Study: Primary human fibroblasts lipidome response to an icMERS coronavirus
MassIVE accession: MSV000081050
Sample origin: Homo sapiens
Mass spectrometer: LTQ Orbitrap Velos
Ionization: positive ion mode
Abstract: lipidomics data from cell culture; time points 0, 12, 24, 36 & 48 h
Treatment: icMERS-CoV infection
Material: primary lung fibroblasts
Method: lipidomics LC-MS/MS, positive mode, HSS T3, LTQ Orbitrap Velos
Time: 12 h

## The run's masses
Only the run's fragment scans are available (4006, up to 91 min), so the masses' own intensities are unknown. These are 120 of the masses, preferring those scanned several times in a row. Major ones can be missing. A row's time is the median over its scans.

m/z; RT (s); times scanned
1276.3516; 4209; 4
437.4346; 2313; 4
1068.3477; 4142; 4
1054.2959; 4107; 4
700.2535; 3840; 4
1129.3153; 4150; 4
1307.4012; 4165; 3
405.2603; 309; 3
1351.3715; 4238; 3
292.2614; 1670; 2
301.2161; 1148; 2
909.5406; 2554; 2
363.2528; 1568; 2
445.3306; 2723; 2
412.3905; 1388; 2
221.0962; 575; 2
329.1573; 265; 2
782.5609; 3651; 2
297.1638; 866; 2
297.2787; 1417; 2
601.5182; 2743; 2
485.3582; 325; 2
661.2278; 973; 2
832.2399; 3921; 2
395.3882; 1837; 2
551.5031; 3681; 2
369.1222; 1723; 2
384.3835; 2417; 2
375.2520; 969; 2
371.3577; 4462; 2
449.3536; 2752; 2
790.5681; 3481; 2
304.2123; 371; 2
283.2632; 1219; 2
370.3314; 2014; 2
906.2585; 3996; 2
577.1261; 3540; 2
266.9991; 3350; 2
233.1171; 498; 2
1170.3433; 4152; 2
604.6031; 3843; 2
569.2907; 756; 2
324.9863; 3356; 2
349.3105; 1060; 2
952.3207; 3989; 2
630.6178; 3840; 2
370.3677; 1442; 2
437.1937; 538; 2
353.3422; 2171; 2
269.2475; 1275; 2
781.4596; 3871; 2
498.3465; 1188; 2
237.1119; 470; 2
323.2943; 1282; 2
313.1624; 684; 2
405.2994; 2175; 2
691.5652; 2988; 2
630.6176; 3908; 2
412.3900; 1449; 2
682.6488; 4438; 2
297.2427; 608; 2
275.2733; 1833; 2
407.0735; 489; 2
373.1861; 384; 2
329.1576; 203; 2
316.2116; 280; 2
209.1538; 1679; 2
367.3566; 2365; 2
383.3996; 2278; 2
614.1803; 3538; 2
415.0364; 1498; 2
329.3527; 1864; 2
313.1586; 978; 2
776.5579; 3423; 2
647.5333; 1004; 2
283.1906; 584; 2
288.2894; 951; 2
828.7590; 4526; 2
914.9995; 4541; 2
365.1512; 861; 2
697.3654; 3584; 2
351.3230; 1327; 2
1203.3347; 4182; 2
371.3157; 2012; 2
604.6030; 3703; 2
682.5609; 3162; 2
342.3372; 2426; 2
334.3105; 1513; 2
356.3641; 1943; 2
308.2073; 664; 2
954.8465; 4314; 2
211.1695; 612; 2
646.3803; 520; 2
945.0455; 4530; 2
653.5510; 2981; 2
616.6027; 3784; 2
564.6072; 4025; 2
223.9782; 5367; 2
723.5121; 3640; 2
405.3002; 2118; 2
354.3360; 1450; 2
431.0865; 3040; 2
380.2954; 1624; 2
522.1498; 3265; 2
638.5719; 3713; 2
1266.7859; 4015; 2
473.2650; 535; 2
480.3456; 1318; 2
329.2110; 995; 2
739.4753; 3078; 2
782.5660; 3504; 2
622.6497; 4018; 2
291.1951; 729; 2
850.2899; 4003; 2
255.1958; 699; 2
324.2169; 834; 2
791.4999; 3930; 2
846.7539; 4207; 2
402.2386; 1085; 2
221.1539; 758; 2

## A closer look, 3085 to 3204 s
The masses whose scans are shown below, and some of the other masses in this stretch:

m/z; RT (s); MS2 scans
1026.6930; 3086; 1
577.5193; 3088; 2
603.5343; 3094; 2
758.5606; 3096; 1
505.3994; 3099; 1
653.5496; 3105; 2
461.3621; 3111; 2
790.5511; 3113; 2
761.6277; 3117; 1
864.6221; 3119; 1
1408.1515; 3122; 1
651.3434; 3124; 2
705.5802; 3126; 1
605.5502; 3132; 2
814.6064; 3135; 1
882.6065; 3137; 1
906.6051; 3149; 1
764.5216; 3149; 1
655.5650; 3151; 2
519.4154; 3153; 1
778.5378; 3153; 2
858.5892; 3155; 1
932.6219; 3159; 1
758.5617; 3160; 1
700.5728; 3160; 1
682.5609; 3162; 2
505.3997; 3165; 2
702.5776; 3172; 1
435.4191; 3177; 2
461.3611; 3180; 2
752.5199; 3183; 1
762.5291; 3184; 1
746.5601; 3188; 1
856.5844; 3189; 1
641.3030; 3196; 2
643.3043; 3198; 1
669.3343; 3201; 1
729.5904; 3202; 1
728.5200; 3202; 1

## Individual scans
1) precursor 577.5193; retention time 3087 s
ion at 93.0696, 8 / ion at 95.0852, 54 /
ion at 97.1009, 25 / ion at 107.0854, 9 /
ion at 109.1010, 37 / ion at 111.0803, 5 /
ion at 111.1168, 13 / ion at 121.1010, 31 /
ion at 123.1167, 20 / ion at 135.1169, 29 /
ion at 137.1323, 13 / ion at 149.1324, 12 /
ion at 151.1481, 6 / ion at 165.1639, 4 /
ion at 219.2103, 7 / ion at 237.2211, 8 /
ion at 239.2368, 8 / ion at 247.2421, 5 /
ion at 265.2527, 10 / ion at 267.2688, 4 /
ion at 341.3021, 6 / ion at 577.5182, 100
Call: The ion is C37H69O4+. Estimated probability 1.00. Likely class: Glycerolipids.
Fragment ions: 93.0696 C7H9+; 95.0852 C7H11+; 97.1009 C7H13+; 107.0854 C8H11+; 109.1010 C8H13+; 111.0803 C7H11O+; 111.1168 C8H15+; 121.1010 C9H13+; 123.1167 C9H15+; 135.1169 C10H15+; 137.1323 C10H17+; 149.1324 C11H17+; 151.1481 C11H19+; 165.1639 C12H21+; 219.2103 C16H27+; 237.2211 C16H29O+; 239.2368 C16H31O+; 247.2421 C18H31+; 265.2527 C18H33O+; 267.2688 C18H35O+; 577.5182 C37H69O4+ precursor

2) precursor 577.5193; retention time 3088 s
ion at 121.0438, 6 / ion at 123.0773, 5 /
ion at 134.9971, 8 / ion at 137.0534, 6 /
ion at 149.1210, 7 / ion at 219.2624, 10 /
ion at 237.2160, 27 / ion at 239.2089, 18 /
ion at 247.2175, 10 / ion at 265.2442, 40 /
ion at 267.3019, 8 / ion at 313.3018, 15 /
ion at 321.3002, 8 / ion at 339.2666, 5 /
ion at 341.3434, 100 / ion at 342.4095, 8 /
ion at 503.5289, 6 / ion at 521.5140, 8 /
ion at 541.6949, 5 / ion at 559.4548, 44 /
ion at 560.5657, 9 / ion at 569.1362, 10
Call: The ion is C37H69O4+. A better scan would help confirm this.

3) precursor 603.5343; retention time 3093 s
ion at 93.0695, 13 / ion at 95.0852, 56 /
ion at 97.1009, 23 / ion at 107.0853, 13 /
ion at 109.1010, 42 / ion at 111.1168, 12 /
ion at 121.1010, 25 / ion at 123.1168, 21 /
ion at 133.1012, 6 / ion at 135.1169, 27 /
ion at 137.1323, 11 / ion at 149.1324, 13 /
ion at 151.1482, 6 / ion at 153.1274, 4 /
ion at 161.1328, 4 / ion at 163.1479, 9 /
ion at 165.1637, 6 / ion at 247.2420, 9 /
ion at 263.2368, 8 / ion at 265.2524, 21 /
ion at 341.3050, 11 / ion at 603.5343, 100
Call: Ion C39H71O4+, likely [M+H-H2O]+ of C39H72O5; structure open. Estimated probability 0.90. Likely class: Glycerolipids.
Fragment ions: 93.0695 C7H9+; 95.0852 C7H11+; 97.1009 C7H13+; 107.0853 C8H11+; 109.1010 C8H13+; 111.1168 C8H15+; 121.1010 C9H13+; 123.1168 C9H15+; 133.1012 C10H13+; 135.1169 C10H15+; 137.1323 C10H17+; 149.1324 C11H17+; 151.1482 C11H19+; 153.1274 C10H17O+; 161.1328 C12H17+; 163.1479 C12H19+; 165.1637 C12H21+; 247.2420 C18H31+; 263.2368 C18H31O+; 265.2524 C18H33O+; 341.3050 C21H41O3+; 603.5343 C39H71O4+ precursor

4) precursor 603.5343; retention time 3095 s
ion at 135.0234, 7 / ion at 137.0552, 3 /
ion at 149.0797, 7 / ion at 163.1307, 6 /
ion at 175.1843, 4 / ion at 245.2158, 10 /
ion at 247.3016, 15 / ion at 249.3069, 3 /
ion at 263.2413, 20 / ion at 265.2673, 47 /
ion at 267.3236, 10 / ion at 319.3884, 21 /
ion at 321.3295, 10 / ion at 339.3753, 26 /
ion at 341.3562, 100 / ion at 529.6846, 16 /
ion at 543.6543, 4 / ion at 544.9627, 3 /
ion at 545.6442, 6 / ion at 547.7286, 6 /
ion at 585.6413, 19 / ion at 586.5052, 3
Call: Tentative composition C39H71O4+. Much of the strong signal is not assigned to this ion.

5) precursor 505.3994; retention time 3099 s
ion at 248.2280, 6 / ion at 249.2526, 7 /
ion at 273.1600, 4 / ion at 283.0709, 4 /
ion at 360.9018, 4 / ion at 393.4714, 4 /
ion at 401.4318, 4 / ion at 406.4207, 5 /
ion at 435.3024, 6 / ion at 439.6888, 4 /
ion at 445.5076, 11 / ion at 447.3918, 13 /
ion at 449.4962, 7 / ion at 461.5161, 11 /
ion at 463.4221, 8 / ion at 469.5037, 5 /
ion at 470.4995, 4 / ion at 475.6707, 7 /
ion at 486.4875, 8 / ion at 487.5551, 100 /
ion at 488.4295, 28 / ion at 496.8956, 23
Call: Tentative composition C30H53N2O4+. A better scan would help confirm this. Much of the strong signal is not assigned to this ion.

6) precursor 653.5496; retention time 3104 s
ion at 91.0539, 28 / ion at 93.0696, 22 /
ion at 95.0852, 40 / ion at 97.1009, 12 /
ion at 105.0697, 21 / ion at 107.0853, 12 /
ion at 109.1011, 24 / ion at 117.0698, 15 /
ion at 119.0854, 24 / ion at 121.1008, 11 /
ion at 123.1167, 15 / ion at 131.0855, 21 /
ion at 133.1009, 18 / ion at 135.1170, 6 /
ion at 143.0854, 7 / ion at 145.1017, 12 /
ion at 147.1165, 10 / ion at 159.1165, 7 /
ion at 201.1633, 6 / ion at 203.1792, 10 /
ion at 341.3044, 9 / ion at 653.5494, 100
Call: The ion is C43H73O4+. Estimated probability 0.98. Likely class: Glycerolipids.
Fragment ions: 91.0539 C7H7+; 93.0696 C7H9+; 95.0852 C7H11+; 97.1009 C7H13+; 105.0697 C8H9+; 107.0853 C8H11+; 109.1011 C8H13+; 117.0698 C9H9+; 119.0854 C9H11+; 121.1008 C9H13+; 123.1167 C9H15+; 131.0855 C10H11+; 133.1009 C10H13+; 135.1170 C10H15+; 143.0854 C11H11+; 145.1017 C11H13+; 147.1165 C11H15+; 159.1165 C12H15+; 201.1633 C15H21+; 203.1792 C15H23+; 341.3044 C21H41O3+; 653.5494 C43H73O4+ precursor

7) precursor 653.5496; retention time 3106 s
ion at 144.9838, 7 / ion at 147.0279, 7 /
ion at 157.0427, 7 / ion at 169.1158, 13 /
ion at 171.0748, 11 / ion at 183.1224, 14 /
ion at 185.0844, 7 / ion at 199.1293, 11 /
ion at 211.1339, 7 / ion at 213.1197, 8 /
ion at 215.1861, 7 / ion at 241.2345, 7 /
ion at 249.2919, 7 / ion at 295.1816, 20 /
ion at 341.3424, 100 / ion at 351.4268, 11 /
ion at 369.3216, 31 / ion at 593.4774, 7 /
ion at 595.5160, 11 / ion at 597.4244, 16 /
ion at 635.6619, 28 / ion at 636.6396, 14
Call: The ion is C43H73O4+. A better scan would help confirm this.

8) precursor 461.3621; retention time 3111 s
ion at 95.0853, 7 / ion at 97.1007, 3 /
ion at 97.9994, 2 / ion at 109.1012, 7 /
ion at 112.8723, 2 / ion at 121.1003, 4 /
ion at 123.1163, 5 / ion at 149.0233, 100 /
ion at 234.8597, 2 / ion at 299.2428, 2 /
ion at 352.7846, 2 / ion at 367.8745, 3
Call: Ion C29H49O4+, likely [M+H]+ of C29H48O4; structure open. Estimated probability 0.90. Likely class: Benzene and substituted derivatives.
Fragment ions: 95.0853 C7H11+; 109.1012 C8H13+; 123.1163 C9H15+; 149.0233 C8H5O3+
Possible structures for C29H48O4 [M+H]+ (probability): 1-O-decyl 2-O-undecyl benzene-1,2-dicarboxylate, CCCCCCCCCCCOC(=O)c1ccccc1C(=O)OCCCCCCCCCC (0.19); 2-henicosoxycarbonylbenzoic acid, CCCCCCCCCCCCCCCCCCCCCOC(=O)c1ccccc1C(=O)O (0.07); 1-O-decyl 2-O-(9-methyldecyl) benzene-1,2-dicarboxylate, CCCCCCCCCCOC(=O)c1ccccc1C(=O)OCCCCCCCCC(C)C (0.03); something else (0.71)

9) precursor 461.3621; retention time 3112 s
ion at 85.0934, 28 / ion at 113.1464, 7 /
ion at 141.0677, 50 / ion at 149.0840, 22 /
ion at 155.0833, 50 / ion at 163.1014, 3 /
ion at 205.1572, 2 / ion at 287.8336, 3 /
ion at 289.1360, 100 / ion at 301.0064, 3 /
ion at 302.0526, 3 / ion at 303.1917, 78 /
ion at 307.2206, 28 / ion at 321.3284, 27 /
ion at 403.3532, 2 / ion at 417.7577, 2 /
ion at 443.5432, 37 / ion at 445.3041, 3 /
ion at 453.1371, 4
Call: The ion is C29H49O4+. A better scan would help confirm this. Much of the strong signal is not assigned to this ion.

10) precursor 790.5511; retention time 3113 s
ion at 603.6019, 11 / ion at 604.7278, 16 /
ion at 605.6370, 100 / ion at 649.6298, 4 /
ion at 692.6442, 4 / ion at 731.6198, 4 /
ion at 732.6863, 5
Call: Tentative composition C42H79NO10P+. What was isolated is the M+2 isotope of that ion.

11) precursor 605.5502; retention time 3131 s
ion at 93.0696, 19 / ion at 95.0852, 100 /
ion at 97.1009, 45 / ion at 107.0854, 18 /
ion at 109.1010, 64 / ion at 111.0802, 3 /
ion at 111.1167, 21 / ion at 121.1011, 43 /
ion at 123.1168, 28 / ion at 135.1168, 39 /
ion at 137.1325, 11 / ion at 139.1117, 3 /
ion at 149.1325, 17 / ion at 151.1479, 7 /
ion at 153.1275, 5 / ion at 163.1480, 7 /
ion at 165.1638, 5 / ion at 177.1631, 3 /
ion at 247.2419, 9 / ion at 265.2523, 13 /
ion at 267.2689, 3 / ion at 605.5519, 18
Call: Ion C39H73O4+, likely [M+H-H2O]+ of C39H74O5; structure open. Estimated probability 0.95. Likely class: Glycerolipids.
Fragment ions: 93.0696 C7H9+; 95.0852 C7H11+; 97.1009 C7H13+; 107.0854 C8H11+; 109.1010 C8H13+; 111.1167 C8H15+; 121.1011 C9H13+; 123.1168 C9H15+; 135.1168 C10H15+; 137.1325 C10H17+; 149.1325 C11H17+; 151.1479 C11H19+; 153.1275 C10H17O+; 163.1480 C12H19+; 165.1638 C12H21+; 247.2419 C18H31+; 265.2523 C18H33O+; 605.5519 C39H73O4+ precursor

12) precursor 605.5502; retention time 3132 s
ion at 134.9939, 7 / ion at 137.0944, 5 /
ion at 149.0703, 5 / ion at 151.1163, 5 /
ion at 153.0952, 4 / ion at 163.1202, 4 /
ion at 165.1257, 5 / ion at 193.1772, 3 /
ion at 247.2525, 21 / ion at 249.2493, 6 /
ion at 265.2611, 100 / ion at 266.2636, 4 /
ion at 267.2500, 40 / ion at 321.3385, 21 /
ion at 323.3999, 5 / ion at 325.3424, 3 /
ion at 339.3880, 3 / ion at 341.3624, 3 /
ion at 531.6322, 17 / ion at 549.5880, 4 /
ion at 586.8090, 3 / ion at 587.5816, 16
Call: The ion is C39H73O4+. A better scan would help confirm this.

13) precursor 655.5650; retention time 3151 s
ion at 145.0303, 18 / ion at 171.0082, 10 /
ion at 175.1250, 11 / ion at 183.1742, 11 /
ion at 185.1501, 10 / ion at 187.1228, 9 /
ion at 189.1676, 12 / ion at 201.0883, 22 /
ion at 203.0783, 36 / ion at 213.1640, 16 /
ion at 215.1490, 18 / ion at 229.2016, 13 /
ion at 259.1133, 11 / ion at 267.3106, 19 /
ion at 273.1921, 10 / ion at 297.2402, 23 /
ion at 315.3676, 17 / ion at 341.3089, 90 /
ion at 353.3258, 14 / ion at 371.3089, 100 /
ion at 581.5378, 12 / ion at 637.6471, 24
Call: The ion is C43H75O4+. A better scan would help confirm this. Much of the strong signal is not assigned to this ion.

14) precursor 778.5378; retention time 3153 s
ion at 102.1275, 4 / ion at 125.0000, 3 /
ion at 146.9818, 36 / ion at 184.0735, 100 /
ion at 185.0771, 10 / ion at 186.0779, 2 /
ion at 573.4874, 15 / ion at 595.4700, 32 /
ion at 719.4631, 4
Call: The ion is C42H78NNaO8P+. Estimated probability 0.97. Likely class: Glycerophospholipids.
Fragment ions: 146.9818 C2H5NaO4P+

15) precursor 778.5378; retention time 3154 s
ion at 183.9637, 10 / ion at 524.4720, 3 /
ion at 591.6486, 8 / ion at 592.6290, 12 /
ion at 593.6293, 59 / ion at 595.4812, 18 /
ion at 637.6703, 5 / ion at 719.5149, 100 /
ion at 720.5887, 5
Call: The ion is C42H78NNaO8P+. A better scan would help confirm this. Much of the strong signal is not assigned to this ion.

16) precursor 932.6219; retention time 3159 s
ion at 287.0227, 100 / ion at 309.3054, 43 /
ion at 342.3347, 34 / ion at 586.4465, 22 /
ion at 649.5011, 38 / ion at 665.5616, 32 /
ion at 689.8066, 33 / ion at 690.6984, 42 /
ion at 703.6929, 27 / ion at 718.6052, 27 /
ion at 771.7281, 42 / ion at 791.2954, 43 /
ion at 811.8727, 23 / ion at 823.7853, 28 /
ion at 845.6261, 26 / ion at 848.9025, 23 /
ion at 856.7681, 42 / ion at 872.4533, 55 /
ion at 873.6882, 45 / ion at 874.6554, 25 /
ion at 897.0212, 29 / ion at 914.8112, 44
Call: Tentative composition C49H91NO13P+. Much of the strong signal is not assigned to this ion.

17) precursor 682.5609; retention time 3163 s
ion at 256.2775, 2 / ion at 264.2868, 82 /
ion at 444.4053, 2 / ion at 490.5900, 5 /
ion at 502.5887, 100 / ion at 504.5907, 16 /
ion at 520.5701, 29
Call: The ion is C40H76NO7+. A better scan would help confirm this. Much of the strong signal is not assigned to this ion.

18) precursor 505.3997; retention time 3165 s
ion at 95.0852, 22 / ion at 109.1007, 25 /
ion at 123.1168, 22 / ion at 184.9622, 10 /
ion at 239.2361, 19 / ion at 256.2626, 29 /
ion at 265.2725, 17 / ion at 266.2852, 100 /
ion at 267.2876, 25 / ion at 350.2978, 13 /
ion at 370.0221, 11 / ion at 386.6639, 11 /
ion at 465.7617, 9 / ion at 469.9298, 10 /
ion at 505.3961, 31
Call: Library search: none. Ranked ion formulas (unconfirmed): C30H53N2O4+ 0.56. If right, neutral C30H52N2O4, [M+H]+. If C30H53N2O4+: fragments: 266.2852 C18H36N+, 256.2626 C16H34NO+, 239.2361 C16H31O+, 123.1168 C9H15+, 109.1007 C8H13+, 95.0852 C7H11+.

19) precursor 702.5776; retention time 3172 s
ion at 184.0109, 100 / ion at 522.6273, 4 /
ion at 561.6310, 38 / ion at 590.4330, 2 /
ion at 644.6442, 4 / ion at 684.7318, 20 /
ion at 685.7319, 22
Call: Tentative composition C40H78NO8+. What was isolated is the M+2 isotope of that ion.

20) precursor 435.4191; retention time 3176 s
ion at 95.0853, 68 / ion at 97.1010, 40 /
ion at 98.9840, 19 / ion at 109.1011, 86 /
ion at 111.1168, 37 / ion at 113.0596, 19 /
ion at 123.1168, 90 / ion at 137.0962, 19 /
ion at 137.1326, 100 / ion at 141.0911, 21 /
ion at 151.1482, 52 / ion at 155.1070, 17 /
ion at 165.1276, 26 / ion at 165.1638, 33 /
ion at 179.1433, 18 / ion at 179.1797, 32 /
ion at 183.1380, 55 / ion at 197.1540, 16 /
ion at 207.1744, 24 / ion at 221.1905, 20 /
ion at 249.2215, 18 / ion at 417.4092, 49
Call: The ion is C29H55O2+. Estimated probability 0.93.
Fragment ions: 95.0853 C7H11+; 97.1010 C7H13+; 109.1011 C8H13+; 111.1168 C8H15+; 113.0596 C6H9O2+; 123.1168 C9H15+; 137.0962 C9H13O+; 137.1326 C10H17+; 141.0911 C8H13O2+; 151.1482 C11H19+; 155.1070 C9H15O2+; 165.1276 C11H17O+; 165.1638 C12H21+; 179.1433 C12H19O+; 179.1797 C13H23+; 183.1380 C11H19O2+; 197.1540 C12H21O2+; 207.1744 C14H23O+; 221.1905 C15H25O+; 249.2215 C17H29O+; 417.4092 C29H53O+

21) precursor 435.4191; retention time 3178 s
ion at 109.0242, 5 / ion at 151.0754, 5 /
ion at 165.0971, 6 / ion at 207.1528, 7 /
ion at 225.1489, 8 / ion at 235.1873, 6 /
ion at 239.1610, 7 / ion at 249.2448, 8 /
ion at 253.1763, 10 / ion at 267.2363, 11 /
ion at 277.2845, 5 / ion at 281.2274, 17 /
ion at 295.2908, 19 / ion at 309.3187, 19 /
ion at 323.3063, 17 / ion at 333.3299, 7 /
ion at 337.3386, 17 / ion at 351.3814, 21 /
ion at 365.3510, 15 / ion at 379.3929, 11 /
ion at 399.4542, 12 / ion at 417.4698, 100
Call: The ion is C29H55O2+. A better scan would help confirm this. Much of the strong signal is not assigned to this ion.

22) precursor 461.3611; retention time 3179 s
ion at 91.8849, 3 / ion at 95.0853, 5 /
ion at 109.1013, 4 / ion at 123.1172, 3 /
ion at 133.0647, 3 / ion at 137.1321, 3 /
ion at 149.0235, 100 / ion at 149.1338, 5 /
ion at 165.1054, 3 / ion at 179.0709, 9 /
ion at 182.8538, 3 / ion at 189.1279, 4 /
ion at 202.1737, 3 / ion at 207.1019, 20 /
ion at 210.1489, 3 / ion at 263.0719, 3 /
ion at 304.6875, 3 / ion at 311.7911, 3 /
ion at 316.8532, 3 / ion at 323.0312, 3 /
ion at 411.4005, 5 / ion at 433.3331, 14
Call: The ion is C29H49O4+. Estimated probability 0.96. Likely class: Benzene and substituted derivatives.
Fragment ions: 95.0853 C7H11+; 109.1013 C8H13+; 149.0235 C8H5O3+; 179.0709 C10H11O3+; 189.1279 C13H17O+; 207.1019 C12H15O3+

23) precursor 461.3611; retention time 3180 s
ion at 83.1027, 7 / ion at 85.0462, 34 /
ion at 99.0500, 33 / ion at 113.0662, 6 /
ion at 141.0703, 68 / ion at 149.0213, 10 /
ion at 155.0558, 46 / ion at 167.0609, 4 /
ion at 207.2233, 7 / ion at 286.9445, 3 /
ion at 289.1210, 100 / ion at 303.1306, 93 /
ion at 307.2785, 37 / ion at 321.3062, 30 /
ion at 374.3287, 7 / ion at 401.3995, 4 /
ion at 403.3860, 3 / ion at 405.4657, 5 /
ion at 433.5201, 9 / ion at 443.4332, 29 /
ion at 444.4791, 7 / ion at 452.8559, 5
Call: The ion is C29H49O4+. A better scan would help confirm this. Much of the strong signal is not assigned to this ion.

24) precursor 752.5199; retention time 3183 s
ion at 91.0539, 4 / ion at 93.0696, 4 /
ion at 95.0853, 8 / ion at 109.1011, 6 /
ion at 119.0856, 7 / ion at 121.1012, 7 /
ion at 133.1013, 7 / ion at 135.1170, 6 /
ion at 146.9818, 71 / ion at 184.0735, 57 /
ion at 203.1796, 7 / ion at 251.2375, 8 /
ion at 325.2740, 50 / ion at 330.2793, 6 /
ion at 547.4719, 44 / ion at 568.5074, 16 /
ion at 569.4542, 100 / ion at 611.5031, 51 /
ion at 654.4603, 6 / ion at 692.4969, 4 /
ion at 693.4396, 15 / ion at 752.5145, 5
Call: Tentative composition C40H76NNaO8P+. Estimated probability 0.54.
Fragment ions: 91.0539 C7H7+; 93.0696 C7H9+; 95.0853 C7H11+; 109.1011 C8H13+; 119.0856 C9H11+; 121.1012 C9H13+; 133.1013 C10H13+; 135.1170 C10H15+; 146.9818 C2H5NaO4P+; 203.1796 C15H23+; 251.2375 C17H31O+; 325.2740 C20H37O3+; 330.2793 C22H36NO+; 692.4969 C38H72NNaO6P+; 752.5145 C40H76NNaO8P+ precursor

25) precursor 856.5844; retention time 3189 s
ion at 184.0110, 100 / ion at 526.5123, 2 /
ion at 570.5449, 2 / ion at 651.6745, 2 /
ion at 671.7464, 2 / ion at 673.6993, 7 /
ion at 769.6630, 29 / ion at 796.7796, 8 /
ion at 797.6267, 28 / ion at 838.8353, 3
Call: Tentative composition C50H83NO8P+. Much of the strong signal is not assigned to this ion.

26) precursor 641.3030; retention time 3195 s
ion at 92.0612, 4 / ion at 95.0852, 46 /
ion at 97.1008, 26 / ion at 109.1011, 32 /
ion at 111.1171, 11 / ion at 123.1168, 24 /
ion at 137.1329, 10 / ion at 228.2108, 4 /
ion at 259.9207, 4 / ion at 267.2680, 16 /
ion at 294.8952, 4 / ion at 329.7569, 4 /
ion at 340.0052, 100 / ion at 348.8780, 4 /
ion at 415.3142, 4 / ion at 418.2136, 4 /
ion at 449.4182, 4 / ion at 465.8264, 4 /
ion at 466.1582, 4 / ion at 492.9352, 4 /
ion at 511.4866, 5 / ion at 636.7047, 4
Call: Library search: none. Formula: undetermined. Fragments with one fitting formula: 137.1329 C10H17+, 123.1168 C9H15+, 111.1171 C8H15+, 109.1011 C8H13+, 97.1008 C7H13+, 95.0852 C7H11+.

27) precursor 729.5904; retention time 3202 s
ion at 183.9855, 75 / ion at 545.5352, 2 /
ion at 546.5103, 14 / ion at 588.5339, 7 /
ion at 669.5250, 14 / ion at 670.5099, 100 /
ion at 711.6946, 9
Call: Tentative composition C41H82N2O6P+. A better scan would help confirm this.

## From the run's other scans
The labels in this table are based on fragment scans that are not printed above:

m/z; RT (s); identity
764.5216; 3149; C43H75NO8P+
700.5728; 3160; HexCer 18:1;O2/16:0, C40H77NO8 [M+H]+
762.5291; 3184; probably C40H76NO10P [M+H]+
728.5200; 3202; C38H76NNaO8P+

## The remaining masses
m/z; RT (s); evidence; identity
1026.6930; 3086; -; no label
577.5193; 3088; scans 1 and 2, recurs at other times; C37H69O4+ (perhaps background, or a peak's tail)
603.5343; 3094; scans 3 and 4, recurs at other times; probably C39H72O5 [M+H-H2O]+ (perhaps background, or a peak's tail)
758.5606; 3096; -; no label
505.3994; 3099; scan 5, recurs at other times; tentatively C30H53N2O4+ (the spectrum may be mixed) (perhaps background, or a peak's tail)
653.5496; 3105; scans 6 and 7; C43H73O4+
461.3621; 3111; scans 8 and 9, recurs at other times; probably C29H48O4 [M+H]+ (perhaps background, or a peak's tail)
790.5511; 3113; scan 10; perhaps an isotope peak of C42H79NO10P+
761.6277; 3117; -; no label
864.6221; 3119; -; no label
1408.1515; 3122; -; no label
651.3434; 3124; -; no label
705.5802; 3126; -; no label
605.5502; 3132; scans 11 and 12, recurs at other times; probably C39H74O5 [M+H-H2O]+ (perhaps background, or a peak's tail)
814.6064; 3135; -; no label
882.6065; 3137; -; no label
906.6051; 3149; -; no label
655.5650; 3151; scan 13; probably C43H75O4+ (the spectrum may be mixed)
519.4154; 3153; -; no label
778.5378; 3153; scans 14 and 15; C42H78NNaO8P+
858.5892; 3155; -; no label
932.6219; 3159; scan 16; tentatively C49H91NO13P+ (the spectrum may be mixed)
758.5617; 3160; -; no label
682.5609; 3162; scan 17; probably C40H76NO7+ (the spectrum may be mixed)
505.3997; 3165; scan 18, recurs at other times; no label (perhaps background, or a peak's tail)
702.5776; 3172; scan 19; perhaps an isotope peak of C40H78NO8+
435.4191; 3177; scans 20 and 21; C29H55O2+
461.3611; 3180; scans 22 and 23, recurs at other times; C29H49O4+ (perhaps background, or a peak's tail)
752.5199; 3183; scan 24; tentatively C40H76NNaO8P+
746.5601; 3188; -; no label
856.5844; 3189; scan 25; tentatively C50H83NO8P+ (the spectrum may be mixed)
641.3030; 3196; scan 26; no label
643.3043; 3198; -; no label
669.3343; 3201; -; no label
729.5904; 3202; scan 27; tentatively C41H82N2O6P+